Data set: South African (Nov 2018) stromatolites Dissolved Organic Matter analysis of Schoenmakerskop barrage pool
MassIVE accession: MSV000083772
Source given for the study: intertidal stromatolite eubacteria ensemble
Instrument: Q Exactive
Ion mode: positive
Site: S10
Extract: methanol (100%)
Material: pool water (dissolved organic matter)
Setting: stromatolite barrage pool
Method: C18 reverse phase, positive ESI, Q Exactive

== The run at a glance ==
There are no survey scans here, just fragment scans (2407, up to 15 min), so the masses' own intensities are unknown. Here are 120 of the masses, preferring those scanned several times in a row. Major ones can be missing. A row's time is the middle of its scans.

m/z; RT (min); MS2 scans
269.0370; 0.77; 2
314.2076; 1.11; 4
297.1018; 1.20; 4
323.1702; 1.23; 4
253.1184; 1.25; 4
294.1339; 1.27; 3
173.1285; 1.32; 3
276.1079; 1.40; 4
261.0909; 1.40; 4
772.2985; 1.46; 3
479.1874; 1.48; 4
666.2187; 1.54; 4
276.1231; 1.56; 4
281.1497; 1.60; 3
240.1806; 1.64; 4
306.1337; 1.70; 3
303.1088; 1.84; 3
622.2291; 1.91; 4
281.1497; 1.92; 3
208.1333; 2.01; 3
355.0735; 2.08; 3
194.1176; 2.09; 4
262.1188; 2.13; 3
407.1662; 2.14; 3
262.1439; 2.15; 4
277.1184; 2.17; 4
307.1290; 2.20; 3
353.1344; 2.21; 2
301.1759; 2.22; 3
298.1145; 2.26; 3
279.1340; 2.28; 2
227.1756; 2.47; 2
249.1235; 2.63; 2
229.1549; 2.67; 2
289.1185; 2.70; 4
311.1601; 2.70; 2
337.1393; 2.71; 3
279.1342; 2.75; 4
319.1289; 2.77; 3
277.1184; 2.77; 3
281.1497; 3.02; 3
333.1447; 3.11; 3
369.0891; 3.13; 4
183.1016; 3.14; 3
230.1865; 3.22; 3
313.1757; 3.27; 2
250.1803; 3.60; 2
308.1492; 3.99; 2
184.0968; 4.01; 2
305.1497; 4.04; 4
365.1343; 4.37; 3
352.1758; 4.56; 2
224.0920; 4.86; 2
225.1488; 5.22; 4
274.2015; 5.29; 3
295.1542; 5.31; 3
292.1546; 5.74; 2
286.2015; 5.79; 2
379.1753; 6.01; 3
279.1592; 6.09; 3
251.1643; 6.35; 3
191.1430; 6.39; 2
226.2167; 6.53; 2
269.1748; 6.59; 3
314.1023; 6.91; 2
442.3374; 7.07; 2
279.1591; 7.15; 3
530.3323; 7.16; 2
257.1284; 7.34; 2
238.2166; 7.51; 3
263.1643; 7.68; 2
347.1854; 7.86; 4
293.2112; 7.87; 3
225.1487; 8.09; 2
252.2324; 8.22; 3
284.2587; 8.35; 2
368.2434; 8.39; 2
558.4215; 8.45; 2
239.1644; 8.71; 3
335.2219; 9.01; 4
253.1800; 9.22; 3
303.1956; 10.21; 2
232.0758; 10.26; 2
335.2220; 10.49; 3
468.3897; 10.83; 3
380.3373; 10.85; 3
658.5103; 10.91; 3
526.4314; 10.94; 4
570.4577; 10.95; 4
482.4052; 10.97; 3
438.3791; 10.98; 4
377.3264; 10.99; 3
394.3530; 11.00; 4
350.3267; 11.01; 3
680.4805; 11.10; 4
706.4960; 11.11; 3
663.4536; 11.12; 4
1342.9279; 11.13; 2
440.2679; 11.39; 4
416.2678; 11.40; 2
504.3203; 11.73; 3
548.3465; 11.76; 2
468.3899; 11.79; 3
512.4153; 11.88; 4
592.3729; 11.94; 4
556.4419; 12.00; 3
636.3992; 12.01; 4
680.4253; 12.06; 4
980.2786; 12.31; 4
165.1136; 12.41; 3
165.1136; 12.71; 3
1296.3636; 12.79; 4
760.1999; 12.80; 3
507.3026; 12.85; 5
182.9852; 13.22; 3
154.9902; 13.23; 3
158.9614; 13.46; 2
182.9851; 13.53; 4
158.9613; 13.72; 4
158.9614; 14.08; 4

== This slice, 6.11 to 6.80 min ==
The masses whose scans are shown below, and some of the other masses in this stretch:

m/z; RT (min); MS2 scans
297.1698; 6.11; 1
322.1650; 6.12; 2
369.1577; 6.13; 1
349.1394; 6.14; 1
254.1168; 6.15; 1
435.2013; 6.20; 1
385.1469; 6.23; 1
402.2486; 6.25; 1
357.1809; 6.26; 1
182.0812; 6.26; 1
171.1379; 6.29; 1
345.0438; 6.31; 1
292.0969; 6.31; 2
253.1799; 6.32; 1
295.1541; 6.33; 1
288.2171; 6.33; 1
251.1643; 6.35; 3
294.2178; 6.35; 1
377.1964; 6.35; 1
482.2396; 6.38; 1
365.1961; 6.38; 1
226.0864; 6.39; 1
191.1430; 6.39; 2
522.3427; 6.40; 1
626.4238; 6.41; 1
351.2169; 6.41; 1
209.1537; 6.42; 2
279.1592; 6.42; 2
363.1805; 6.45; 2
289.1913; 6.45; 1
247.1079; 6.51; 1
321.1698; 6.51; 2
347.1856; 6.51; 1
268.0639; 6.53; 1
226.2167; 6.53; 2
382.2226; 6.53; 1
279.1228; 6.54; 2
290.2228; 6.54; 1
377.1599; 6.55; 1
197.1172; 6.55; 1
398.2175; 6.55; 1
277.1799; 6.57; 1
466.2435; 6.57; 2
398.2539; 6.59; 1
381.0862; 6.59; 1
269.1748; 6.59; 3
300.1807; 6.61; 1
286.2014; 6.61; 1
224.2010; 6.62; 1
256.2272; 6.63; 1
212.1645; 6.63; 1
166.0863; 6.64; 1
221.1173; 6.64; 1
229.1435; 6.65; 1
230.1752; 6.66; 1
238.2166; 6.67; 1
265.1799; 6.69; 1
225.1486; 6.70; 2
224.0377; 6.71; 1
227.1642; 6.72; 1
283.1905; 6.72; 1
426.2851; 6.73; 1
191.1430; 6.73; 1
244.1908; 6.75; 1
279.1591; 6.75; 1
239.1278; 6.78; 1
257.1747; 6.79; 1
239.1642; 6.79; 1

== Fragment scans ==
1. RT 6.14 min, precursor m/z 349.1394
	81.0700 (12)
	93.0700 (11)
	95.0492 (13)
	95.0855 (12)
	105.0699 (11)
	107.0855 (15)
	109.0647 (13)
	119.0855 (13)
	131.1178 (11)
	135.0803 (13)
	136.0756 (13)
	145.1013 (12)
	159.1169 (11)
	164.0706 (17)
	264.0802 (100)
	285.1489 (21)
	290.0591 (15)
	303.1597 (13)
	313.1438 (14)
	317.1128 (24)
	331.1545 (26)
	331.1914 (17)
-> Ion C17H21N2O6+, likely [M+H]+ of C17H20N2O6; structure open. A better scan would help confirm this.
Peaks:
m/z 81.0700 C6H9+
m/z 93.0700 C7H9+
m/z 95.0492 C6H7O+
m/z 95.0855 C7H11+
m/z 105.0699 C8H9+
m/z 107.0855 C8H11+
m/z 109.0647 C7H9O+
m/z 119.0855 C9H11+
m/z 131.1178 C6H15N2O+
m/z 135.0803 C9H11O+
m/z 136.0756 C8H10NO+
m/z 145.1013 C11H13+
m/z 159.1169 C12H15+
m/z 164.0706 C9H10NO2+
m/z 317.1128 C16H17N2O5+ (CH4O lost)

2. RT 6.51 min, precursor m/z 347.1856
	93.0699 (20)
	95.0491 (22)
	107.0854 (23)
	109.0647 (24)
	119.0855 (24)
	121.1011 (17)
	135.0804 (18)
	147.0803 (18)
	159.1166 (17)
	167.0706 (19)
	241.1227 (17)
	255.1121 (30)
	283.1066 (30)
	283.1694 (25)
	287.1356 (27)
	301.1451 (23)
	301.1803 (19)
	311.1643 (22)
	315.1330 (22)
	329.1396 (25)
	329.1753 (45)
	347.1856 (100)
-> The ion is C20H27O5+.
Peaks:
m/z 93.0699 C7H9+
m/z 95.0491 C6H7O+
m/z 107.0854 C8H11+
m/z 109.0647 C7H9O+
m/z 119.0855 C9H11+
m/z 135.0804 C9H11O+
m/z 147.0803 C10H11O+
m/z 159.1166 C12H15+
m/z 167.0706 C9H11O3+
m/z 241.1227 C16H17O2+
m/z 283.1694 C19H23O2+ (CH2O2 + H2O lost)
m/z 301.1803 C19H25O3+ (CH2O2 lost)
m/z 311.1643 C20H23O3+ (2 H2O lost)
m/z 329.1753 C20H25O4+ (H2O lost)
m/z 347.1856 C20H27O5+ (precursor)

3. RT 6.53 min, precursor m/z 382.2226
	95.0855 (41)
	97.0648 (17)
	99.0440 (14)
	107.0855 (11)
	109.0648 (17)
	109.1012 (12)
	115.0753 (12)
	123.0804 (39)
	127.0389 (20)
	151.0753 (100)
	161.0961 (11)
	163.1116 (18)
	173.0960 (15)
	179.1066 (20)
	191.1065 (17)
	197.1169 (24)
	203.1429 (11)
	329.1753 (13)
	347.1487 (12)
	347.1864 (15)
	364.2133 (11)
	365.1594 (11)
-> The ion is C20H32NO6+.
Peaks:
m/z 95.0855 C7H11+
m/z 97.0648 C6H9O+
m/z 99.0440 C5H7O2+
m/z 107.0855 C8H11+
m/z 109.0648 C7H9O+
m/z 109.1012 C8H13+
m/z 115.0753 C6H11O2+
m/z 123.0804 C8H11O+
m/z 127.0389 C6H7O3+
m/z 151.0753 C9H11O2+
m/z 161.0961 C11H13O+
m/z 163.1116 C11H15O+
m/z 173.0960 C12H13O+
m/z 179.1066 C11H15O2+
m/z 191.1065 C12H15O2+
m/z 197.1169 C11H17O3+
m/z 203.1429 C14H19O+
m/z 329.1753 C20H25O4+ (2 H2O + NH3 lost)

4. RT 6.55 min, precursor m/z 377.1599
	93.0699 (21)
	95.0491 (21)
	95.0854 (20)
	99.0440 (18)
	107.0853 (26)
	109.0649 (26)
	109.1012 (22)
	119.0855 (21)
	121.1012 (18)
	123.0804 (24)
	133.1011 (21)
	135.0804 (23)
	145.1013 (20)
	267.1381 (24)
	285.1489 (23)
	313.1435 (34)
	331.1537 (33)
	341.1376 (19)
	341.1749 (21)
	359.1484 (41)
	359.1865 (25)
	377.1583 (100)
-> The ion is C20H25O7+.
Peaks:
m/z 93.0699 C7H9+
m/z 95.0491 C6H7O+
m/z 95.0854 C7H11+
m/z 99.0440 C5H7O2+
m/z 107.0853 C8H11+
m/z 109.0649 C7H9O+
m/z 109.1012 C8H13+
m/z 119.0855 C9H11+
m/z 123.0804 C8H11O+
m/z 133.1011 C10H13+
m/z 135.0804 C9H11O+
m/z 145.1013 C11H13+
m/z 267.1381 C18H19O2+
m/z 285.1489 C18H21O3+ (C2H4O4 lost)
m/z 313.1435 C19H21O4+ (CH2O2 + H2O lost)
m/z 331.1537 C19H23O5+ (CH2O2 lost)
m/z 341.1376 C20H21O5+ (2 H2O lost)
m/z 359.1484 C20H23O6+ (H2O lost)
m/z 377.1583 C20H25O7+ (precursor)

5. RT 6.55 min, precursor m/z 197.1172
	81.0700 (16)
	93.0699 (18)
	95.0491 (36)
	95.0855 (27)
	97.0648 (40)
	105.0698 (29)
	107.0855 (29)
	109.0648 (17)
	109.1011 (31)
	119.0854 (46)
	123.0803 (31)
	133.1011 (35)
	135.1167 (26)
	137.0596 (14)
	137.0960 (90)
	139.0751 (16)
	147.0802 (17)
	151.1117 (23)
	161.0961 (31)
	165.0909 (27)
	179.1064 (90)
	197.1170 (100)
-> The ion is C11H17O3+.
Peaks:
m/z 81.0700 C6H9+
m/z 93.0699 C7H9+
m/z 95.0491 C6H7O+
m/z 95.0855 C7H11+
m/z 97.0648 C6H9O+
m/z 105.0698 C8H9+ (C3H8O3 lost)
m/z 107.0855 C8H11+ (C3H6O3 lost)
m/z 109.0648 C7H9O+ (C4H8O2 lost)
m/z 109.1011 C8H13+ (C3H4O3 lost)
m/z 119.0854 C9H11+ (C2H6O3 lost)
m/z 123.0803 C8H11O+ (C3H6O2 lost)
m/z 133.1011 C10H13+ (CH2O2 + H2O lost)
m/z 135.1167 C10H15+ (CH2O3 lost)
m/z 137.0596 C8H9O2+ (C3H8O lost)
m/z 137.0960 C9H13O+ (C2H4O2 lost)
m/z 139.0751 C8H11O2+ (C3H6O lost)
m/z 147.0802 C10H11O+
m/z 151.1117 C10H15O+ (CH2O2 lost)
m/z 161.0961 C11H13O+ (2 H2O lost)
m/z 165.0909 C10H13O2+ (CH4O lost)
m/z 179.1064 C11H15O2+ (H2O lost)
m/z 197.1170 C11H17O3+ (precursor)

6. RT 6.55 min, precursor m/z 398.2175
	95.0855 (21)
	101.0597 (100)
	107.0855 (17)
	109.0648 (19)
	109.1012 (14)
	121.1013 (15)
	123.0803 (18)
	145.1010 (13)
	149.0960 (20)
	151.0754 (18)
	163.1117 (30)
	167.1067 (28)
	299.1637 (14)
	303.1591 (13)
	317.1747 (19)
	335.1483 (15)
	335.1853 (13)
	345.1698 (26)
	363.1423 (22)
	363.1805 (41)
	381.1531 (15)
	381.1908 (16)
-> Ion C20H32NO7+, likely [M+NH4]+ of C20H28O7; structure open.
Peaks:
m/z 95.0855 C7H11+
m/z 101.0597 C5H9O2+
m/z 107.0855 C8H11+
m/z 109.0648 C7H9O+
m/z 109.1012 C8H13+
m/z 123.0803 C8H11O+
m/z 145.1010 C11H13+
m/z 149.0960 C10H13O+
m/z 151.0754 C9H11O2+
m/z 163.1117 C11H15O+
m/z 167.1067 C10H15O2+
m/z 299.1637 C19H23O3+
m/z 303.1591 C18H23O4+
m/z 317.1747 C19H25O4+
m/z 335.1483 C18H23O6+
m/z 335.1853 C19H27O5+ (CH5NO2 lost)
m/z 345.1698 C20H25O5+ (2 H2O + NH3 lost)
m/z 363.1805 C20H27O6+ (H2O + NH3 lost)
m/z 381.1908 C20H29O7+ (NH3 lost)
Possible structures for C20H28O7 [M+NH4]+ (probability):
0.10 Cinncassiol C1, CC(CO)C1=CC(=O)C2(C)CC3(O)OC4(C(=O)C13C)C(O)C(C)CCC24O
0.90 something else

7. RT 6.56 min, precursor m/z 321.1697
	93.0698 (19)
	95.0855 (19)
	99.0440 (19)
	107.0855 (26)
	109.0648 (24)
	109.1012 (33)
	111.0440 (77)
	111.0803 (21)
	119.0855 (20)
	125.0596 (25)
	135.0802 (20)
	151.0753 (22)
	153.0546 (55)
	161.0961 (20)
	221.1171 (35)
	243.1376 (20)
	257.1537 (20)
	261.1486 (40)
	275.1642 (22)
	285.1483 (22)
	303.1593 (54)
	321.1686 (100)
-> Ion C18H25O5+, likely [M+H]+ of C18H24O5; structure open.
Peaks:
m/z 93.0698 C7H9+
m/z 95.0855 C7H11+
m/z 99.0440 C5H7O2+
m/z 107.0855 C8H11+
m/z 109.0648 C7H9O+
m/z 109.1012 C8H13+
m/z 111.0440 C6H7O2+
m/z 111.0803 C7H11O+
m/z 119.0855 C9H11+
m/z 125.0596 C7H9O2+
m/z 135.0802 C9H11O+
m/z 151.0753 C9H11O2+
m/z 153.0546 C8H9O3+
m/z 161.0961 C11H13O+
m/z 221.1171 C13H17O3+
m/z 243.1376 C16H19O2+ (C2H6O3 lost)
m/z 257.1537 C17H21O2+ (CH2O2 + H2O lost)
m/z 261.1486 C16H21O3+ (C2H4O2 lost)
m/z 275.1642 C17H23O3+ (CH2O2 lost)
m/z 285.1483 C18H21O3+ (2 H2O lost)
m/z 303.1593 C18H23O4+ (H2O lost)
m/z 321.1686 C18H25O5+ (precursor)

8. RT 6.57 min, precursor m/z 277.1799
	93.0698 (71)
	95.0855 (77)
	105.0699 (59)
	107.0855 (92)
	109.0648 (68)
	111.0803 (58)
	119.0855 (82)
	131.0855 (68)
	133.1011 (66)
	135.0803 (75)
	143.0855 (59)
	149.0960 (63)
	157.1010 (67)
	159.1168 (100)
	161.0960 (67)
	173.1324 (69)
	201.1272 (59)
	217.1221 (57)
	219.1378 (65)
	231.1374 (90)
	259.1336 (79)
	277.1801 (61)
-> The ion is C17H25O3+.
Peaks:
m/z 93.0698 C7H9+
m/z 95.0855 C7H11+
m/z 105.0699 C8H9+
m/z 107.0855 C8H11+
m/z 109.0648 C7H9O+
m/z 111.0803 C7H11O+
m/z 119.0855 C9H11+
m/z 131.0855 C10H11+
m/z 133.1011 C10H13+
m/z 135.0803 C9H11O+
m/z 143.0855 C11H11+
m/z 149.0960 C10H13O+
m/z 157.1010 C12H13+
m/z 159.1168 C12H15+
m/z 161.0960 C11H13O+
m/z 173.1324 C13H17+
m/z 201.1272 C14H17O+ (C3H8O2 lost)
m/z 217.1221 C14H17O2+ (C3H8O lost)
m/z 219.1378 C14H19O2+ (C3H6O lost)
m/z 231.1374 C15H19O2+ (C2H6O lost)
m/z 277.1801 C17H25O3+ (precursor)

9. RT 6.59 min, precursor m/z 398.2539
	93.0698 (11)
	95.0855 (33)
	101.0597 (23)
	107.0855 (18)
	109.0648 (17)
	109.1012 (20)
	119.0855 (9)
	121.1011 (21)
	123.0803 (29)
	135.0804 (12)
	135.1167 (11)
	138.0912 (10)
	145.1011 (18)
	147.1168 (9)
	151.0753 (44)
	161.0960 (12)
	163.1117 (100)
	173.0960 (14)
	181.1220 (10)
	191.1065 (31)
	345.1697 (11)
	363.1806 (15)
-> Ion C21H36NO6+, likely [M+NH4]+ of C21H32O6; structure open.
Peaks:
m/z 93.0698 C7H9+
m/z 95.0855 C7H11+
m/z 101.0597 C5H9O2+
m/z 107.0855 C8H11+
m/z 109.0648 C7H9O+
m/z 109.1012 C8H13+
m/z 119.0855 C9H11+
m/z 123.0803 C8H11O+
m/z 135.0804 C9H11O+
m/z 135.1167 C10H15+
m/z 145.1011 C11H13+
m/z 147.1168 C11H15+
m/z 151.0753 C9H11O2+
m/z 161.0960 C11H13O+
m/z 163.1117 C11H15O+
m/z 173.0960 C12H13O+
m/z 181.1220 C11H17O2+
m/z 191.1065 C12H15O2+

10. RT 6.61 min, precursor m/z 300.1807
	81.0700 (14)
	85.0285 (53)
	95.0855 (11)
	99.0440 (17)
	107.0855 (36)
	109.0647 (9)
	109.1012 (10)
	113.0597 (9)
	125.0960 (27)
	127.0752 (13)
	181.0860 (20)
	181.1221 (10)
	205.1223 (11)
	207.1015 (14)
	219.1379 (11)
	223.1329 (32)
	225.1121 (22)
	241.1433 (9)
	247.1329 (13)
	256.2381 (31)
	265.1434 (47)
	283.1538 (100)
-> Ion C15H26NO5+, likely [M+NH4]+ of C15H22O5; structure open.
Peaks:
m/z 81.0700 C6H9+
m/z 85.0285 C4H5O2+
m/z 95.0855 C7H11+
m/z 99.0440 C5H7O2+
m/z 107.0855 C8H11+
m/z 109.0647 C7H9O+
m/z 109.1012 C8H13+
m/z 113.0597 C6H9O2+
m/z 125.0960 C8H13O+
m/z 127.0752 C7H11O2+
m/z 181.0860 C10H13O3+
m/z 181.1221 C11H17O2+
m/z 205.1223 C13H17O2+
m/z 207.1015 C12H15O3+
m/z 219.1379 C14H19O2+
m/z 223.1329 C13H19O3+ (C2H7NO2 lost)
m/z 225.1121 C12H17O4+ (C3H9NO lost)
m/z 241.1433 C13H21O4+ (C2H5NO lost)
m/z 247.1329 C15H19O3+ (2 H2O + NH3 lost)
m/z 265.1434 C15H21O4+ (H2O + NH3 lost)
m/z 283.1538 C15H23O5+ (NH3 lost)

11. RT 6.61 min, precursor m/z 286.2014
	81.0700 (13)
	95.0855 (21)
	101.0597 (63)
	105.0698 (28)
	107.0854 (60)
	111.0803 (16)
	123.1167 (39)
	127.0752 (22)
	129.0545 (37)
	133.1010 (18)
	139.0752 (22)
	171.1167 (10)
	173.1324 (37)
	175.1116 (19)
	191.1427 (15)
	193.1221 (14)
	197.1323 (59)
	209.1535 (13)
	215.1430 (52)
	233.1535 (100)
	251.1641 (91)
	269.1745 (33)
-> The ion is C15H28NO4+.
Peaks:
m/z 81.0700 C6H9+
m/z 95.0855 C7H11+
m/z 101.0597 C5H9O2+
m/z 105.0698 C8H9+
m/z 107.0854 C8H11+
m/z 111.0803 C7H11O+
m/z 123.1167 C9H15+
m/z 127.0752 C7H11O2+
m/z 129.0545 C6H9O3+
m/z 133.1010 C10H13+
m/z 139.0752 C8H11O2+
m/z 171.1167 C13H15+
m/z 173.1324 C13H17+
m/z 175.1116 C12H15O+
m/z 191.1427 C13H19O+
m/z 193.1221 C12H17O2+
m/z 197.1323 C15H17+
m/z 209.1535 C13H21O2+ (C2H7NO2 lost)
m/z 215.1430 C15H19O+
m/z 233.1535 C15H21O2+ (2 H2O + NH3 lost)
m/z 251.1641 C15H23O3+ (H2O + NH3 lost)
m/z 269.1745 C15H25O4+ (NH3 lost)

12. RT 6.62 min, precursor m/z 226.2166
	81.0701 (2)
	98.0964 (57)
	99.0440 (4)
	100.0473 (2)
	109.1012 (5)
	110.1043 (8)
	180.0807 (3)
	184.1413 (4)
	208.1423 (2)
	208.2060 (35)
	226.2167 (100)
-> Ion C14H28NO+, likely [M+H]+ of C14H27NO; structure open.
Peaks:
m/z 98.0964 C6H12N+
m/z 109.1012 C8H13+
m/z 208.2060 C14H26N+ (H2O lost)
m/z 226.2167 C14H28NO+ (precursor)
Possible structures for C14H27NO [M+H]+ (probability):
0.20 1-(azepan-2-yl)octan-1-one, CCCCCCCC(=O)C1CCCCCN1
0.20 Koreenceine C, CCCCCCCC(O)CC1=NCCCC1
0.04 2-(6-methylpiperidin-2-yl)cyclooctan-1-ol, CC1CCCC(C2CCCCCCC2O)N1
0.56 something else

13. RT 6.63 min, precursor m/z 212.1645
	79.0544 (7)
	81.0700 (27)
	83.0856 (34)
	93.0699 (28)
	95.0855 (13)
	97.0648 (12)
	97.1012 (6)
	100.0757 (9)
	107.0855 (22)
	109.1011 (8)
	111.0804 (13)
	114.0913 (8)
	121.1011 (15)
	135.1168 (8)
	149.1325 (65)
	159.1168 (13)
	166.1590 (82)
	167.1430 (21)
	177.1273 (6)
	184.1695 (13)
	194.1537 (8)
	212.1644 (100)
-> The ion is C12H22NO2+.
Peaks:
m/z 79.0544 C6H7+
m/z 81.0700 C6H9+
m/z 83.0856 C6H11+
m/z 93.0699 C7H9+
m/z 95.0855 C7H11+
m/z 97.0648 C6H9O+
m/z 97.1012 C7H13+
m/z 100.0757 C5H10NO+
m/z 107.0855 C8H11+
m/z 109.1011 C8H13+
m/z 111.0804 C7H11O+
m/z 114.0913 C6H12NO+ (C6H10O lost)
m/z 135.1168 C10H15+ (C2H7NO2 lost)
m/z 149.1325 C11H17+ (CH5NO2 lost)
m/z 159.1168 C12H15+ (2 H2O + NH3 lost)
m/z 166.1590 C11H20N+ (CH2O2 lost)
m/z 167.1430 C11H19O+ (CH3NO lost)
m/z 177.1273 C12H17O+ (H2O + NH3 lost)
m/z 184.1695 C11H22NO+ (CO lost)
m/z 194.1537 C12H20NO+ (H2O lost)
m/z 212.1644 C12H22NO2+ (precursor)

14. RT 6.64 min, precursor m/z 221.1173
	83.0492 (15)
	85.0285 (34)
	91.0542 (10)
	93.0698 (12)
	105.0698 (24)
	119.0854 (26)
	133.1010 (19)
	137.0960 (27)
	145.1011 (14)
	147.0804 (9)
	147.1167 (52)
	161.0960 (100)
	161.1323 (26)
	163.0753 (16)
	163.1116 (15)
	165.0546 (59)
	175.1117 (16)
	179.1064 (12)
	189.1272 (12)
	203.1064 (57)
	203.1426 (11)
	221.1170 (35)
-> The ion is C13H17O3+.
Peaks:
m/z 83.0492 C5H7O+
m/z 85.0285 C4H5O2+
m/z 91.0542 C7H7+
m/z 93.0698 C7H9+
m/z 105.0698 C8H9+
m/z 119.0854 C9H11+
m/z 133.1010 C10H13+ (C3H4O3 lost)
m/z 137.0960 C9H13O+ (C4H4O2 lost)
m/z 145.1011 C11H13+ (C2H4O3 lost)
m/z 147.0804 C10H11O+ (C3H6O2 lost)
m/z 147.1167 C11H15+ (C2H2O3 lost)
m/z 161.0960 C11H13O+ (C2H4O2 lost)
m/z 163.0753 C10H11O2+ (C3H6O lost)
m/z 163.1116 C11H15O+ (C2H2O2 lost)
m/z 165.0546 C9H9O3+ (C4H8 lost)
m/z 175.1117 C12H15O+ (CH2O2 lost)
m/z 179.1064 C11H15O2+ (C2H2O lost)
m/z 203.1064 C13H15O2+ (H2O lost)
m/z 221.1170 C13H17O3+ (precursor)
Possible structures for C13H16O3 [M+H]+ (probability):
0.18 CC(=O)C=CC12OC1(C)C=CC(=O)C2(C)C
0.82 something else

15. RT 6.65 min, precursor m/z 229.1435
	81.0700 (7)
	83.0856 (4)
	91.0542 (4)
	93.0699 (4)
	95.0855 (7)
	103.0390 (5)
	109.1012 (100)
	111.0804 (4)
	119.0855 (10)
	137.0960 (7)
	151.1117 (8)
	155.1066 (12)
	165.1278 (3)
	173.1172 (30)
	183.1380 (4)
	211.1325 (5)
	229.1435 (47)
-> Ion C12H21O4+, likely [M+H]+ of C12H20O4; structure open.
Peaks:
m/z 81.0700 C6H9+
m/z 83.0856 C6H11+
m/z 95.0855 C7H11+
m/z 103.0390 C4H7O3+
m/z 109.1012 C8H13+
m/z 111.0804 C7H11O+
m/z 119.0855 C9H11+
m/z 137.0960 C9H13O+ (C3H8O3 lost)
m/z 151.1117 C10H15O+ (C2H6O3 lost)
m/z 155.1066 C9H15O2+ (C3H6O2 lost)
m/z 173.1172 C9H17O3+ (C3H4O lost)
m/z 183.1380 C11H19O2+ (CH2O2 lost)
m/z 211.1325 C12H19O3+ (H2O lost)
m/z 229.1435 C12H21O4+ (precursor)

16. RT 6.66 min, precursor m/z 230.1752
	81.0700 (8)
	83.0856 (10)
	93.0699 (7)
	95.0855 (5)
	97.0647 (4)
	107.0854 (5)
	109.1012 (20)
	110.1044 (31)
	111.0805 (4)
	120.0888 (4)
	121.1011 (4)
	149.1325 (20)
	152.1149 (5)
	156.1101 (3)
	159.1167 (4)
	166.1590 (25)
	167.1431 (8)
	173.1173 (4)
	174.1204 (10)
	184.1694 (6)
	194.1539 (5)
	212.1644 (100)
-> Ion C12H24NO3+, likely [M+H]+ of C12H23NO3; structure open. Class: Fatty Acyls.
Peaks:
m/z 81.0700 C6H9+
m/z 83.0856 C6H11+
m/z 93.0699 C7H9+
m/z 95.0855 C7H11+
m/z 107.0854 C8H11+
m/z 109.1012 C8H13+
m/z 149.1325 C11H17+
m/z 166.1590 C11H20N+ (CH2O2 + H2O lost)
m/z 167.1431 C11H19O+ (CH5NO2 lost)
m/z 184.1694 C11H22NO+ (CH2O2 lost)
m/z 194.1539 C12H20NO+ (2 H2O lost)
m/z 212.1644 C12H22NO2+ (H2O lost)
Possible structures for C12H23NO3 [M+H]+ (probability):
0.21 12-amino-12-oxododecanoic acid, NC(=O)CCCCCCCCCCC(=O)O (in silico)
0.79 something else

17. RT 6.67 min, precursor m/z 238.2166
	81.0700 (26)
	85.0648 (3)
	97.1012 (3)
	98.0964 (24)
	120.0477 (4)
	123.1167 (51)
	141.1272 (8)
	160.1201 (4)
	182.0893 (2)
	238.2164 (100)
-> The ion is C15H28NO+.
Peaks:
m/z 81.0700 C6H9+
m/z 85.0648 C5H9O+
m/z 97.1012 C7H13+
m/z 98.0964 C6H12N+
m/z 123.1167 C9H15+
m/z 141.1272 C9H17O+ (C6H11N lost)
m/z 238.2164 C15H28NO+ (precursor)

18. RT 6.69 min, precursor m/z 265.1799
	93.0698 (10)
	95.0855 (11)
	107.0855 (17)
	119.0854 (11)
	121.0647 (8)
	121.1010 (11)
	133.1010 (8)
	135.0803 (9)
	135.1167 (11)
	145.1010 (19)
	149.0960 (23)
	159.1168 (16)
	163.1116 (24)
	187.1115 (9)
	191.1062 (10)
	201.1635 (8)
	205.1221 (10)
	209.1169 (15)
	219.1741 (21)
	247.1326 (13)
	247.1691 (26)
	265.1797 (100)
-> The ion is C16H25O3+.
Peaks:
m/z 93.0698 C7H9+
m/z 95.0855 C7H11+
m/z 107.0855 C8H11+
m/z 119.0854 C9H11+
m/z 121.0647 C8H9O+
m/z 133.1010 C10H13+
m/z 135.0803 C9H11O+
m/z 135.1167 C10H15+
m/z 145.1010 C11H13+
m/z 149.0960 C10H13O+
m/z 159.1168 C12H15+
m/z 163.1116 C11H15O+
m/z 187.1115 C13H15O+
m/z 191.1062 C12H15O2+ (C4H10O lost)
m/z 201.1635 C15H21+ (CH2O2 + H2O lost)
m/z 205.1221 C13H17O2+ (C3H8O lost)
m/z 209.1169 C12H17O3+ (C4H8 lost)
m/z 219.1741 C15H23O+ (CH2O2 lost)
m/z 247.1691 C16H23O2+ (H2O lost)
m/z 265.1797 C16H25O3+ (precursor)

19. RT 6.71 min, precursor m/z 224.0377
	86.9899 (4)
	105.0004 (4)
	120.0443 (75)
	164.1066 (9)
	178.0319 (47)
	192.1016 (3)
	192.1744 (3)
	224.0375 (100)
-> C10H9NO3S, seen as [M+H]+; assigned to Dihydroaeruginoic acid, O=C(O)C1CSC(c2ccccc2O)=N1. Class: Carboxylic acids and derivatives.
Peaks:
m/z 86.9899 C3H3OS+
m/z 105.0004 C3H5O2S+
m/z 120.0443 C7H6NO+
m/z 178.0319 C9H8NOS+ (CH2O2 lost)
m/z 224.0375 C10H10NO3S+ (precursor)
Possible structures for C10H9NO3S [M+H]+ (probability):
0.91 Dihydroaeruginoic acid, O=C(O)C1CSC(c2ccccc2O)=N1
0.09 something else

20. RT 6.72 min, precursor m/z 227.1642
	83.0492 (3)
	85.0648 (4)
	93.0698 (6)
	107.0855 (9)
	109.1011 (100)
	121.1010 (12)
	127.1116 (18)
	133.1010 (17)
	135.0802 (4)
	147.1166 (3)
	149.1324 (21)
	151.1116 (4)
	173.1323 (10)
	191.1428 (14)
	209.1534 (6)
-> Ion C13H23O3+, likely [M+H]+ of C13H22O3; structure open.
Peaks:
m/z 85.0648 C5H9O+
m/z 93.0698 C7H9+
m/z 107.0855 C8H11+
m/z 109.1011 C8H13+
m/z 127.1116 C8H15O+
m/z 133.1010 C10H13+
m/z 149.1324 C11H17+ (C2H6O3 lost)
m/z 151.1116 C10H15O+ (C3H8O2 lost)
m/z 173.1323 C13H17+ (3 H2O lost)
m/z 191.1428 C13H19O+ (2 H2O lost)
m/z 209.1534 C13H21O2+ (H2O lost)

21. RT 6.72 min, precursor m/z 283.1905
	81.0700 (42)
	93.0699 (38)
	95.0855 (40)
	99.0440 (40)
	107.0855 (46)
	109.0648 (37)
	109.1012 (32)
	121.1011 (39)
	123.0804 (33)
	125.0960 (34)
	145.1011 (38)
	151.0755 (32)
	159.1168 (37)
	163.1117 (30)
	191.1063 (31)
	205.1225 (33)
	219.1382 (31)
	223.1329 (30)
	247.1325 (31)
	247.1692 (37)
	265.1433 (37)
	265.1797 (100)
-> The ion is C16H27O4+.
Peaks:
m/z 81.0700 C6H9+
m/z 93.0699 C7H9+
m/z 95.0855 C7H11+
m/z 99.0440 C5H7O2+
m/z 107.0855 C8H11+
m/z 109.0648 C7H9O+
m/z 109.1012 C8H13+
m/z 123.0804 C8H11O+
m/z 125.0960 C8H13O+
m/z 145.1011 C11H13+
m/z 151.0755 C9H11O2+
m/z 163.1117 C11H15O+
m/z 205.1225 C13H17O2+
m/z 219.1382 C14H19O2+
m/z 223.1329 C13H19O3+ (C3H8O lost)
m/z 247.1692 C16H23O2+ (2 H2O lost)
m/z 265.1797 C16H25O3+ (H2O lost)

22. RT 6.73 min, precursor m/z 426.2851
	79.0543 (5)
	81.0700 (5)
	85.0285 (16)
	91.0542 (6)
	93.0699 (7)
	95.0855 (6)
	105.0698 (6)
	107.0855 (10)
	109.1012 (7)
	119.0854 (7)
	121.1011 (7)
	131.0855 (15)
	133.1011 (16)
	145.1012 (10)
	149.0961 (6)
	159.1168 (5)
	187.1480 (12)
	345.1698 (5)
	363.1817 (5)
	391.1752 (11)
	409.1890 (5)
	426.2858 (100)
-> acylcarnitine; CAR 16:3;O2; C23H39NO6; [M+H]+.
Peaks:
m/z 79.0543 C6H7+
m/z 81.0700 C6H9+
m/z 85.0285 C4H5O2+
m/z 91.0542 C7H7+
m/z 93.0699 C7H9+
m/z 95.0855 C7H11+
m/z 105.0698 C8H9+
m/z 107.0855 C8H11+
m/z 109.1012 C8H13+
m/z 119.0854 C9H11+
m/z 131.0855 C10H11+
m/z 133.1011 C10H13+
m/z 145.1012 C11H13+
m/z 149.0961 C10H13O+
m/z 159.1168 C12H15+
m/z 187.1480 C14H19+
m/z 426.2858 C23H40NO6+ (precursor)

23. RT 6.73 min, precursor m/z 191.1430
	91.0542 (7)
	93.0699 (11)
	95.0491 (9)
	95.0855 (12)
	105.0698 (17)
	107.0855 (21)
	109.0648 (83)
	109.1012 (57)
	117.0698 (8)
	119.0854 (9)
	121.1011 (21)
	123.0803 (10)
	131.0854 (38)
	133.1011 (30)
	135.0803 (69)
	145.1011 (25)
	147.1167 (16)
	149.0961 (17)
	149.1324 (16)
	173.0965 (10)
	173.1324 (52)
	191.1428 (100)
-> Appears at about the same time as scan 20, and together they fit one molecule, C13H22O3, as [M+H]+ there and [M+H-2H2O]+ here. So this ion is probably C13H19O+.
Peaks:
m/z 91.0542 C7H7+
m/z 93.0699 C7H9+ (C6H10O lost)
m/z 95.0491 C6H7O+ (C7H12 lost)
m/z 95.0855 C7H11+ (C6H8O lost)
m/z 105.0698 C8H9+ (C5H10O lost)
m/z 107.0855 C8H11+ (C5H8O lost)
m/z 109.0648 C7H9O+ (C6H10 lost)
m/z 109.1012 C8H13+ (C5H6O lost)
m/z 117.0698 C9H9+ (C4H10O lost)
m/z 119.0854 C9H11+ (C4H8O lost)
m/z 123.0803 C8H11O+ (C5H8 lost)
m/z 131.0854 C10H11+ (C3H8O lost)
m/z 133.1011 C10H13+ (C3H6O lost)
m/z 135.0803 C9H11O+ (C4H8 lost)
m/z 145.1011 C11H13+ (C2H6O lost)
m/z 147.1167 C11H15+ (C2H4O lost)
m/z 149.0961 C10H13O+ (C3H6 lost)
m/z 149.1324 C11H17+ (C2H2O lost)
m/z 173.1324 C13H17+ (H2O lost)
m/z 191.1428 C13H19O+ (precursor)

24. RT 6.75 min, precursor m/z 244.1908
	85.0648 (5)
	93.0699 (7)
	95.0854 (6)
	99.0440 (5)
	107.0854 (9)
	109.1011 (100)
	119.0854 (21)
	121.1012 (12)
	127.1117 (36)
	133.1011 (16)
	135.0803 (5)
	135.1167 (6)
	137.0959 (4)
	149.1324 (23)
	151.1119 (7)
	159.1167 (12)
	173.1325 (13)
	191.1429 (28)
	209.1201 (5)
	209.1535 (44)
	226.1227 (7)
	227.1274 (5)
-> Elutes with scan 20, and the two masses fit one molecule, C13H22O3, as [M+H]+ there and [M+NH4]+ here. So this ion is probably C13H26NO3+.
Peaks:
m/z 85.0648 C5H9O+
m/z 93.0699 C7H9+
m/z 95.0854 C7H11+
m/z 99.0440 C5H7O2+
m/z 107.0854 C8H11+
m/z 109.1011 C8H13+
m/z 119.0854 C9H11+
m/z 127.1117 C8H15O+
m/z 133.1011 C10H13+
m/z 135.1167 C10H15+
m/z 149.1324 C11H17+
m/z 151.1119 C10H15O+
m/z 159.1167 C12H15+
m/z 173.1325 C13H17+
m/z 191.1429 C13H19O+ (2 H2O + NH3 lost)
m/z 209.1535 C13H21O2+ (H2O + NH3 lost)

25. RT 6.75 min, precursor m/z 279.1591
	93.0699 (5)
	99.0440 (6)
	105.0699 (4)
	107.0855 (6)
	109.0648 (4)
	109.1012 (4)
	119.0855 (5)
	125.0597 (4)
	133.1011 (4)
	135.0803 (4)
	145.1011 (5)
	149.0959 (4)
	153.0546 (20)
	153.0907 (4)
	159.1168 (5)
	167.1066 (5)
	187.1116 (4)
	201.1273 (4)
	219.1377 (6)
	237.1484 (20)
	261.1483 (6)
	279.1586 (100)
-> The ion is C16H23O4+.
Peaks:
m/z 93.0699 C7H9+
m/z 99.0440 C5H7O2+
m/z 105.0699 C8H9+
m/z 107.0855 C8H11+
m/z 109.0648 C7H9O+
m/z 109.1012 C8H13+
m/z 119.0855 C9H11+
m/z 125.0597 C7H9O2+
m/z 133.1011 C10H13+
m/z 135.0803 C9H11O+
m/z 145.1011 C11H13+
m/z 149.0959 C10H13O+
m/z 153.0546 C8H9O3+
m/z 153.0907 C9H13O2+
m/z 159.1168 C12H15+
m/z 167.1066 C10H15O2+
m/z 187.1116 C13H15O+ (C3H8O3 lost)
m/z 201.1273 C14H17O+ (C2H6O3 lost)
m/z 219.1377 C14H19O2+ (C2H4O2 lost)
m/z 237.1484 C14H21O3+ (C2H2O lost)
m/z 261.1483 C16H21O3+ (H2O lost)
m/z 279.1586 C16H23O4+ (precursor)

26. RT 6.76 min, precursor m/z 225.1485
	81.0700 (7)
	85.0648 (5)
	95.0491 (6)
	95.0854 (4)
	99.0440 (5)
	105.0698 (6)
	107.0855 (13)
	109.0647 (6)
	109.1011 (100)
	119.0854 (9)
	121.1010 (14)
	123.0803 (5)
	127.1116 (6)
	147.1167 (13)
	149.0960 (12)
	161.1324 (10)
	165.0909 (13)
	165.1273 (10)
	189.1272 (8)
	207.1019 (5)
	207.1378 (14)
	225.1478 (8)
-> Level 3: related to the [M+H]+ ion of 7-methylidene-10-oxo-4-propan-2-ylundec-5-enoic acid, C=C(C=CC(CCC(=O)O)C(C)C)CCC(C)=O, with -C2H4 (-28.0313 Da). 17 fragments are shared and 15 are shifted. Ion C13H21O3+, neutral C13H20O3. The formula is firmer than the structure.
Peaks:
m/z 81.0700 C6H9+
m/z 85.0648 C5H9O+
m/z 95.0491 C6H7O+
m/z 95.0854 C7H11+
m/z 99.0440 C5H7O2+
m/z 105.0698 C8H9+
m/z 107.0855 C8H11+
m/z 109.0647 C7H9O+
m/z 109.1011 C8H13+
m/z 119.0854 C9H11+
m/z 123.0803 C8H11O+
m/z 127.1116 C8H15O+ (C5H6O2 lost)
m/z 147.1167 C11H15+ (C2H6O3 lost)
m/z 149.0960 C10H13O+ (C3H8O2 lost)
m/z 161.1324 C12H17+ (CH2O2 + H2O lost)
m/z 165.0909 C10H13O2+ (C3H8O lost)
m/z 165.1273 C11H17O+ (C2H4O2 lost)
m/z 189.1272 C13H17O+ (2 H2O lost)
m/z 207.1378 C13H19O2+ (H2O lost)
m/z 225.1478 C13H21O3+ (precursor)

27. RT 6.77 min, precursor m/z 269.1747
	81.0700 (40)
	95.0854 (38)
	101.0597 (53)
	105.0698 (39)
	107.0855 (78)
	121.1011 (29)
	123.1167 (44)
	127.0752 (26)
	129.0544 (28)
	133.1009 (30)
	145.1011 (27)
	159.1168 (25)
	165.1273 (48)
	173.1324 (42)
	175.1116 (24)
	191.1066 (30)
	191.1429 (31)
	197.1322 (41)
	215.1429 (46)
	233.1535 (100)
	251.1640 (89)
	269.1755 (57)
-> The ion is C15H25O4+.
Peaks:
m/z 81.0700 C6H9+
m/z 95.0854 C7H11+
m/z 101.0597 C5H9O2+
m/z 105.0698 C8H9+
m/z 107.0855 C8H11+
m/z 123.1167 C9H15+
m/z 127.0752 C7H11O2+
m/z 129.0544 C6H9O3+
m/z 133.1009 C10H13+
m/z 145.1011 C11H13+
m/z 159.1168 C12H15+
m/z 165.1273 C11H17O+
m/z 173.1324 C13H17+
m/z 175.1116 C12H15O+
m/z 191.1066 C12H15O2+
m/z 191.1429 C13H19O+ (C2H6O3 lost)
m/z 197.1322 C15H17+
m/z 215.1429 C15H19O+ (3 H2O lost)
m/z 233.1535 C15H21O2+ (2 H2O lost)
m/z 251.1640 C15H23O3+ (H2O lost)
m/z 269.1755 C15H25O4+ (precursor)

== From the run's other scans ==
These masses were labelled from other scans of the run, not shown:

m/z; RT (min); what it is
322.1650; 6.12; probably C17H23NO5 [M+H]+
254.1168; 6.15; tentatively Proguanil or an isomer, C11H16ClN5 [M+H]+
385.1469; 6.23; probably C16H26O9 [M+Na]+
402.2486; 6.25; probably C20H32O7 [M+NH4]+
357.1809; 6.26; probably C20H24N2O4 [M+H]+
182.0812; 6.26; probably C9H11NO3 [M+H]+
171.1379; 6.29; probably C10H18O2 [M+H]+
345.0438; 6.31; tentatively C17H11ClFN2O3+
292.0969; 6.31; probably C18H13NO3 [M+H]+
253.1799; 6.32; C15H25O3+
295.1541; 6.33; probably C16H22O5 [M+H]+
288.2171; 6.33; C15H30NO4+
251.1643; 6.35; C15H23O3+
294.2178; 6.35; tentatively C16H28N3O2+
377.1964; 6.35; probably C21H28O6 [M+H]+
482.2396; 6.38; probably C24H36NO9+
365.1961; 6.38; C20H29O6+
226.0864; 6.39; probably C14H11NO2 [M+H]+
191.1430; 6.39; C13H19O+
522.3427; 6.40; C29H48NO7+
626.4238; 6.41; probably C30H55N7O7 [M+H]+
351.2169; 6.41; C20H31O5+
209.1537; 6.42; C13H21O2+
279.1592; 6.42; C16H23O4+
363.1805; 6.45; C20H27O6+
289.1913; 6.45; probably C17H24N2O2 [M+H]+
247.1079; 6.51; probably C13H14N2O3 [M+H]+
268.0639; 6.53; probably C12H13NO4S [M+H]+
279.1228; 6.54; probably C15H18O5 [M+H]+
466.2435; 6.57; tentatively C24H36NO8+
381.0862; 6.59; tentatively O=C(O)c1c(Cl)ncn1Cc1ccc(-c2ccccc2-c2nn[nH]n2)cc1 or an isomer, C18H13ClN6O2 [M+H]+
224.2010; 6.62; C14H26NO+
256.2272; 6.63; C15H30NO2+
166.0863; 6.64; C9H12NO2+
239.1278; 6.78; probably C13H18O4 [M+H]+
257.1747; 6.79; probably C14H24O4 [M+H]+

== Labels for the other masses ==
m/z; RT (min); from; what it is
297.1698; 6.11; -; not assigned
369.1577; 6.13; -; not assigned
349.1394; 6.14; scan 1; probably C17H20N2O6 [M+H]+
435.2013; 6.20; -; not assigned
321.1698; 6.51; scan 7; probably C18H24O5 [M+H]+
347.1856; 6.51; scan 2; C20H27O5+
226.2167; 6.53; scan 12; probably C14H27NO [M+H]+
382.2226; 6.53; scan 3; C20H32NO6+
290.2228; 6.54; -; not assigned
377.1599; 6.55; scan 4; C20H25O7+
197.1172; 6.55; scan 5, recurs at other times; C11H17O3+ (perhaps background, or a peak's tail)
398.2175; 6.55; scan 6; probably C20H28O7 [M+NH4]+
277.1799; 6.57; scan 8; C17H25O3+
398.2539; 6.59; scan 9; probably C21H32O6 [M+NH4]+
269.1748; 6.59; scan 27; C15H25O4+
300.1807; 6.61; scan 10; probably C15H22O5 [M+NH4]+
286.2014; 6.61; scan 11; C15H28NO4+
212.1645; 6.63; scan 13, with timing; probably [M+H-H2O]+ of the molecule that gives 230.1752 (C12H23NO3)
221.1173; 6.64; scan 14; C13H17O3+
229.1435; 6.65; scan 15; probably C12H20O4 [M+H]+
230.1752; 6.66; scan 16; probably C12H23NO3 [M+H]+
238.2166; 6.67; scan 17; C15H28NO+
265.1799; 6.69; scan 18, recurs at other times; C16H25O3+ (perhaps background, or a peak's tail)
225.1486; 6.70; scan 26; probably C13H20O3 [M+H]+
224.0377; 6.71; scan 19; Dihydroaeruginoic acid, C10H9NO3S [M+H]+
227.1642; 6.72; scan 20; probably C13H22O3 [M+H]+
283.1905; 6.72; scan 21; C16H27O4+
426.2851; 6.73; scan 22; CAR 16:3;O2, C23H39NO6 [M+H]+
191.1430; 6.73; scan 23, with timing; probably [M+H-2H2O]+ of the molecule that gives 227.1642 (C13H22O3)
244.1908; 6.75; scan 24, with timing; probably [M+NH4]+ of the molecule that gives 227.1642 (C13H22O3)
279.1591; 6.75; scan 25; C16H23O4+
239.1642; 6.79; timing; probably [M+H-H2O]+ of the molecule that gives 257.1747 (C14H24O4)

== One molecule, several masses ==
- At 6.66 min, 2 masses probably come from one molecule, C12H23NO3: 230.1752 [M+H]+ and 212.1645 [M+H-H2O]+.
- At 6.72 min, 3 masses probably come from one molecule, C13H22O3: 227.1642 [M+H]+, 244.1908 [M+NH4]+ and 191.1430 [M+H-2H2O]+.
- At 6.79 min, 2 masses probably come from one molecule, C14H24O4: 257.1747 [M+H]+ and 239.1642 [M+H-H2O]+.